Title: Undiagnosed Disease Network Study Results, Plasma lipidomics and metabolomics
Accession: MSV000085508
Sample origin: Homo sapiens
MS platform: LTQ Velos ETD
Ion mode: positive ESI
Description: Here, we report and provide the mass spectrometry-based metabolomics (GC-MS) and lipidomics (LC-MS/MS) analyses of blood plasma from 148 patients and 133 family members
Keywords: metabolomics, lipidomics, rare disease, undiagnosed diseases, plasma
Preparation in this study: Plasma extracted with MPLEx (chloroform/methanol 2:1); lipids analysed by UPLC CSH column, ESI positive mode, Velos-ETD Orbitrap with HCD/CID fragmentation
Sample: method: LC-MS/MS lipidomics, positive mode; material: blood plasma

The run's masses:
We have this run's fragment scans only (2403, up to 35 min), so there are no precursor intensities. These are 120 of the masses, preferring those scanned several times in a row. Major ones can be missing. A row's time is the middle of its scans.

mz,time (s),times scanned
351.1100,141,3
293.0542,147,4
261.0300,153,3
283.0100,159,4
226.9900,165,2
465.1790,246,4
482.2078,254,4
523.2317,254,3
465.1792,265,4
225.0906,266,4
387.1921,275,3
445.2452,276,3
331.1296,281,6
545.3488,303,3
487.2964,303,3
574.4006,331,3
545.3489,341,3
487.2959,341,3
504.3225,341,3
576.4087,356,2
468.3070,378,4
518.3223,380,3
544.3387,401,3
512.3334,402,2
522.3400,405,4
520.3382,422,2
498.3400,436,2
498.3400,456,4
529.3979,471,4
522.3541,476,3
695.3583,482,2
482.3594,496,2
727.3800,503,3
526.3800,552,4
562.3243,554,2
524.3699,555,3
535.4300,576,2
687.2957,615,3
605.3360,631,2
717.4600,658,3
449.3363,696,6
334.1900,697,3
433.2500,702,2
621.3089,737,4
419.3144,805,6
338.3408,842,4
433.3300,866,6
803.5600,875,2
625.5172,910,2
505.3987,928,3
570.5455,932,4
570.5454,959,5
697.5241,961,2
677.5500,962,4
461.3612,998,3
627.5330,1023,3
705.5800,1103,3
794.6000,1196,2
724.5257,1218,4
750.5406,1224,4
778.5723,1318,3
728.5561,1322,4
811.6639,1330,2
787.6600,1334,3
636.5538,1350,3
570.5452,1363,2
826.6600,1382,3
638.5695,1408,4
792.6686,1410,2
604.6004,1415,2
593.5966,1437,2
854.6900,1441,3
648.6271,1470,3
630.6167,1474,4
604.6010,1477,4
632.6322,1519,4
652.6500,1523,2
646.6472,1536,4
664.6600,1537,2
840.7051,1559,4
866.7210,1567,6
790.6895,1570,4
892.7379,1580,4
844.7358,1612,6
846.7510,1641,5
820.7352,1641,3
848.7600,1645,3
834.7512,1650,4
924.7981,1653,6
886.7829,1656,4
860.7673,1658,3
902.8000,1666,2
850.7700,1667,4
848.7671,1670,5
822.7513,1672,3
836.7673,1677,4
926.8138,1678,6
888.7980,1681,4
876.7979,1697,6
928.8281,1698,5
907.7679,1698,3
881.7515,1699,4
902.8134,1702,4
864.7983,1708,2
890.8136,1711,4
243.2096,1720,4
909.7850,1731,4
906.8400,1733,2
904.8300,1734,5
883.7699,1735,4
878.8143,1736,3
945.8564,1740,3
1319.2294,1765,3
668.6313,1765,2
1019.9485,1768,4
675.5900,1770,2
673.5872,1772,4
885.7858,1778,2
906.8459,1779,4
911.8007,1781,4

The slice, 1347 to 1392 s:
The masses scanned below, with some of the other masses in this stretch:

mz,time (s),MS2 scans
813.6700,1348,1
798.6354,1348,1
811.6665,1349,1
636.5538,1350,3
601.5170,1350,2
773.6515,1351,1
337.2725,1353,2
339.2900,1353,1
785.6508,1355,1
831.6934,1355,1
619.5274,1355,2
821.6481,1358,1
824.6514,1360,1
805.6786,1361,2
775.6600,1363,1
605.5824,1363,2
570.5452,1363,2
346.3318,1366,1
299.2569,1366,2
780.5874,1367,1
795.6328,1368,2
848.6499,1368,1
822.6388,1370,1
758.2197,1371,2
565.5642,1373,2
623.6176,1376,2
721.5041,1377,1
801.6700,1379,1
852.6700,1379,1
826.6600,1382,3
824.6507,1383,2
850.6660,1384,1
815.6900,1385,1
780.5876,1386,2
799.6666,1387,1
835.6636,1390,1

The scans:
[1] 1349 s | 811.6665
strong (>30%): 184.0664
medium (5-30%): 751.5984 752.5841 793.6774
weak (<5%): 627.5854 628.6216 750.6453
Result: Best ion formula, uncertain: C47H92N2O6P+. This scan alone may not settle the call.

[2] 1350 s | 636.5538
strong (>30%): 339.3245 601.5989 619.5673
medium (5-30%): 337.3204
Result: Reads as inorganic or metal-containing ion.

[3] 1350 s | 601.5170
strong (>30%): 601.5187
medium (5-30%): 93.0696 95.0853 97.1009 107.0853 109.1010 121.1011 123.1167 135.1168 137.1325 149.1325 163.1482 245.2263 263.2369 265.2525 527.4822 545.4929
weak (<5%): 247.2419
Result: Best ion formula, uncertain: C39H69O4+.
Annotated peaks:
93.0696 C7H9+
95.0853 C7H11+
97.1009 C7H13+
107.0853 C8H11+
109.1010 C8H13+
121.1011 C9H13+
123.1167 C9H15+
135.1168 C10H15+
137.1325 C10H17+
149.1325 C11H17+
163.1482 C12H19+
245.2263 C18H29+
247.2419 C18H31+
263.2369 C18H31O+
265.2525 C18H33O+
527.4822 C36H63O2+ (loss of C3H6O2)
545.4929 C36H65O3+ (loss of C3H4O)
601.5187 precursor

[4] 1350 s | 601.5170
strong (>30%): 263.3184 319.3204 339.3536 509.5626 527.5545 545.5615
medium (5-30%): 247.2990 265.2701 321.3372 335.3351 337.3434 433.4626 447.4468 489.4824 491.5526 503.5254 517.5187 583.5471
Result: Best ion formula, uncertain: C39H69O4+. This scan alone may not settle the call.

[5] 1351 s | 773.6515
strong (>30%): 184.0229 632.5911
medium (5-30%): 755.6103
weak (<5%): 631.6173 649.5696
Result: Composition C44H90N2O6P+; not identified further. This scan alone may not settle the call.

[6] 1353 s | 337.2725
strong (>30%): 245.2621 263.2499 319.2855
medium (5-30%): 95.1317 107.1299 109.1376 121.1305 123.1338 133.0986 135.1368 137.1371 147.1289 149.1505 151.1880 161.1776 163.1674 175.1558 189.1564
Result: Best ion formula, uncertain: C21H37O3+. This scan alone may not settle the call.

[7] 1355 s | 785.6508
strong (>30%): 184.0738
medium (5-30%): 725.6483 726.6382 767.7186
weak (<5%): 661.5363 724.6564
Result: Lipid: SM 40:2;O2 (C45H89N2O6P, [M+H]+).
Annotated peaks:
184.0738 C5H15NO4P+

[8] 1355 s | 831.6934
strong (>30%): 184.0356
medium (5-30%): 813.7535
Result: Probably SM 42:1;O3, C47H95N2O7P, as [M+H]+. This scan alone may not settle the call.
Annotated peaks:
184.0356 C4H11NO5P+

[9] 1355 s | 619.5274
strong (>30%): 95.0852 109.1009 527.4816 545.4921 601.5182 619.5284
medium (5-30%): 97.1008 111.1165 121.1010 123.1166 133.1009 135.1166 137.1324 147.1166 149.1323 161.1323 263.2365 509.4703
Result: Likely formula C39H70O5 ([M+H]+, ion C39H71O5+).
Annotated peaks:
95.0852 C7H11+
97.1008 C7H13+
109.1009 C8H13+
111.1165 C8H15+
121.1010 C9H13+
123.1166 C9H15+
133.1009 C10H13+
135.1166 C10H15+
137.1324 C10H17+
147.1166 C11H15+
149.1323 C11H17+
161.1323 C12H17+
263.2365 C18H31O+
509.4703 C36H61O+
527.4816 C36H63O2+ (loss of C3H8O3)
545.4921 C36H65O3+ (loss of C3H6O2)
601.5182 C39H69O4+ (loss of H2O)
619.5284 precursor

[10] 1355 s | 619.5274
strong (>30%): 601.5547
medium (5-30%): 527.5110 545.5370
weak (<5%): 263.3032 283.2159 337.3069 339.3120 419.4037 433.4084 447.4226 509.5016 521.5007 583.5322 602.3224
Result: Best ion formula, uncertain: C39H71O5+. This scan alone may not settle the call. Some main peaks are unassigned, so the spectrum may be mixed.

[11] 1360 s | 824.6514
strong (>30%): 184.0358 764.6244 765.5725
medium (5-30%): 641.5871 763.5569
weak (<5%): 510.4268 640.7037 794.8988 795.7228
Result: Best ion formula, uncertain: C48H91NO7P+. This scan alone may not settle the call.
Annotated peaks:
184.0358 C4H11NO5P+
641.5871 C43H77O3+ (loss of C5H14NO4P)

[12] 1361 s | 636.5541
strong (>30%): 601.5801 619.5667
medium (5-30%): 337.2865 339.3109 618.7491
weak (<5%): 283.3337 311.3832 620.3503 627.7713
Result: Reads as inorganic or metal-containing ion.

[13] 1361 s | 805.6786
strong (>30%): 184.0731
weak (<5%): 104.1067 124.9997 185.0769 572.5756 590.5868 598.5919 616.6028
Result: Best ion formula, uncertain: C45H94N2O7P+.
Annotated peaks:
124.9997 C2H6O4P+
184.0731 C5H15NO4P+

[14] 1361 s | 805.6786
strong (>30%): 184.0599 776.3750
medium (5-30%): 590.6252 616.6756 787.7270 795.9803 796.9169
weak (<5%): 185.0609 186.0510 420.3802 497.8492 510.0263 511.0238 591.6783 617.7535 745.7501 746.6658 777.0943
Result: Best ion formula, uncertain: C45H94N2O7P+. This scan alone may not settle the call.

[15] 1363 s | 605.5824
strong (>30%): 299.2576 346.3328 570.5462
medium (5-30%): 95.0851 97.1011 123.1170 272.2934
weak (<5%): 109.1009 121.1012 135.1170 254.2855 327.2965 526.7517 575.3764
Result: Reads as inorganic or metal-containing ion. This scan alone may not settle the call.

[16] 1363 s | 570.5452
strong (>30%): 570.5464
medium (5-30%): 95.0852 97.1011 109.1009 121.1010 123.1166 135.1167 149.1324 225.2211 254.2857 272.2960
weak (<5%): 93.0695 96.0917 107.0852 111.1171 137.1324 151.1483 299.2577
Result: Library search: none. No formula scored well. Fragments with one fitting formula: 151.1483 C11H19+, 149.1324 C11H17+, 137.1324 C10H17+, 135.1167 C10H15+, 123.1166 C9H15+, 121.1010 C9H13+, 111.1171 C8H15+, 109.1009 C8H13+, 107.0852 C8H11+, 97.1011 C7H13+, 95.0852 C7H11+, 93.0695 C7H9+.

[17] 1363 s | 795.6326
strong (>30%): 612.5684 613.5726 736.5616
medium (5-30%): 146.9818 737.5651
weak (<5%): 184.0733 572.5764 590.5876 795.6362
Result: Likely formula C44H89N2O6P ([M+Na]+, ion C44H89N2NaO6P+). Likely class: Sphingolipids.
Annotated peaks:
146.9818 C2H5NaO4P+
736.5616 C41H80NNaO6P+ (loss of C3H9N)
795.6362 precursor

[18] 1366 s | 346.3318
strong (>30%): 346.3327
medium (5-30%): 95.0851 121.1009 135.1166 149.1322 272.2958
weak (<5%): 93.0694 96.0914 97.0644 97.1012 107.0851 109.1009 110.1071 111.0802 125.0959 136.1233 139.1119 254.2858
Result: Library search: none. Formula candidates: C20H44NO3+ 0.19. Fragments with one fitting formula: 139.1119 C9H15O+, 135.1166 C10H15+, 125.0959 C8H13O+, 121.1009 C9H13+, 111.0802 C7H11O+, 109.1009 C8H13+, 107.0851 C8H11+, 97.1012 C7H13+, 97.0644 C6H9O+, 95.0851 C7H11+, 93.0694 C7H9+.

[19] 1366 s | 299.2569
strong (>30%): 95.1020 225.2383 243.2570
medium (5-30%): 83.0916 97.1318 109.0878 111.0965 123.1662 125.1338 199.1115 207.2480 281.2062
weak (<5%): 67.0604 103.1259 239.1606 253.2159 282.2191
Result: Best ion formula, uncertain: C18H35O3+. This scan alone may not settle the call.

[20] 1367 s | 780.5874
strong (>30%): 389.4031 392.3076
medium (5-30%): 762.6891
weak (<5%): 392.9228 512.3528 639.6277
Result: Best ion formula, uncertain: C45H83NO7P+.

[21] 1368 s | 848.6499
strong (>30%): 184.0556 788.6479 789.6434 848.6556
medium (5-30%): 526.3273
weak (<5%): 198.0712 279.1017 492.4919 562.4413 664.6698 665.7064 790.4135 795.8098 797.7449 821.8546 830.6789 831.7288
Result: Best ion formula, uncertain: C50H91NO7P+. This scan alone may not settle the call.

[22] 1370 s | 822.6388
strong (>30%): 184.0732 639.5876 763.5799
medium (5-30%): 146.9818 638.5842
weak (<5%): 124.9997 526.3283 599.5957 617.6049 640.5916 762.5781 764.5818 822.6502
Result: Tentatively the lipid PC O-40:5 (C48H88NO7P, [M+H]+).
Annotated peaks:
184.0732 C5H15NO4P+
638.5842 C43H76NO2+ (loss of C5H13O5P)
639.5876 C47H75+

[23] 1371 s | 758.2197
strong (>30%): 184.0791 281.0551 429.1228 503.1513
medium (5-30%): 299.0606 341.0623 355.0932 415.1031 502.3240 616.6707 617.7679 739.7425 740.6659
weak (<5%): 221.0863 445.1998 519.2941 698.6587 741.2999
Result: Reads as siloxane background ion. This scan alone may not settle the call.

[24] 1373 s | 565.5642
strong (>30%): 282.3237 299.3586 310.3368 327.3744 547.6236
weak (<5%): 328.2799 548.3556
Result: Composition C36H73N2O2+; not identified further. This scan alone may not settle the call. Some main peaks are unassigned, so the spectrum may be mixed.

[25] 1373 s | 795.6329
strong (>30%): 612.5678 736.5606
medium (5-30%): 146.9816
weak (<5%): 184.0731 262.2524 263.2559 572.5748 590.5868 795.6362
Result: Likely formula C44H89N2O6P ([M+Na]+, ion C44H89N2NaO6P+).
Annotated peaks:
146.9816 C2H5NaO4P+
736.5606 C41H80NNaO6P+ (loss of C3H9N)
795.6362 precursor

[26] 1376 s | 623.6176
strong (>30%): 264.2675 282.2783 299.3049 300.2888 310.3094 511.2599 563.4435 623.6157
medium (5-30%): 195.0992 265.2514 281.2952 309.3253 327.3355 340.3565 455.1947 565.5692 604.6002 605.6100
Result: Reads as inorganic or metal-containing ion. This scan alone may not settle the call.

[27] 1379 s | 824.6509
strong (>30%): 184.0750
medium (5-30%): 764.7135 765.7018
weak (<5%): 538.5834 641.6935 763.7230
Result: Likely formula C48H90NO7P ([M+H]+, ion C48H91NO7P+). This scan alone may not settle the call.
Annotated peaks:
184.0750 C12H10NO+

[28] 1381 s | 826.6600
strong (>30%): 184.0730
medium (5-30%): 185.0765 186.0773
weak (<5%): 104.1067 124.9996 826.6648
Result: Probably PC O-40:4, C48H90NO7P, as [M+H]+. What was isolated is the M+2 isotope of that ion.

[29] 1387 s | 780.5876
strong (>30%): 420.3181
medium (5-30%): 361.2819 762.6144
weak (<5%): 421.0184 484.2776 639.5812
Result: Best ion formula, uncertain: C45H83NO7P+.

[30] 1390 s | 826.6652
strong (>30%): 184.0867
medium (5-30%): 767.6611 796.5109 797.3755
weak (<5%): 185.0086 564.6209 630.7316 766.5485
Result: Best ion formula, uncertain: C48H93NO7P+. This scan alone may not settle the call.

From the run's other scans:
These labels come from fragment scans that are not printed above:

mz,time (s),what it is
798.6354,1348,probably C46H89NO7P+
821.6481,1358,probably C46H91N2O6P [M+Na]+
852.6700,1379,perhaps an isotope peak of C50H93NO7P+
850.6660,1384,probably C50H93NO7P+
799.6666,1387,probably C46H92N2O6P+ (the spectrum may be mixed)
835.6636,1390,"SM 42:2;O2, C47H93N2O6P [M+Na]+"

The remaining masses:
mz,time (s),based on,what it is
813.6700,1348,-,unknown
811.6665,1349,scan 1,tentatively C47H92N2O6P+
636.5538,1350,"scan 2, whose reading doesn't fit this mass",unknown
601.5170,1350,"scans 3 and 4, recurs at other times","tentatively C39H69O4+ (perhaps background, or a peak's tail)"
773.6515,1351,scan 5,probably C44H90N2O6P+
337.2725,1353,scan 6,tentatively C21H37O3+
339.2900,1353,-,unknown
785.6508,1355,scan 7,"SM 40:2;O2, C45H89N2O6P [M+H]+"
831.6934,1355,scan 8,"likely SM 42:1;O3, C47H95N2O7P [M+H]+"
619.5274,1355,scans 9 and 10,probably C39H70O5 [M+H]+
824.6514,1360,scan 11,tentatively C48H91NO7P+
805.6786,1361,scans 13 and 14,tentatively C45H94N2O7P+
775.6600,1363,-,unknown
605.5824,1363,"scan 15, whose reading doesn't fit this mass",unknown
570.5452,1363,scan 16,unknown
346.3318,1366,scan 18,unknown
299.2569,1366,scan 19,tentatively C18H35O3+
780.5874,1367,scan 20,tentatively C45H83NO7P+
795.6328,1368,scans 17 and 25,probably C44H89N2O6P [M+Na]+
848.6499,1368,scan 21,tentatively C50H91NO7P+
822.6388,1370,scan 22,"tentatively PC O-40:5, C48H88NO7P [M+H]+"
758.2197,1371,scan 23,probably a siloxane background ion
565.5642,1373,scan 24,probably C36H73N2O2+ (the spectrum may be mixed)
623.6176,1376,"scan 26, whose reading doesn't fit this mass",unknown
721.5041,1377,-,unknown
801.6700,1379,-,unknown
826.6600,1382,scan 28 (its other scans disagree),perhaps an isotope peak of C48H91NO7P+
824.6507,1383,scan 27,probably C48H90NO7P [M+H]+
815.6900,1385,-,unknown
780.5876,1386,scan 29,tentatively C45H83NO7P+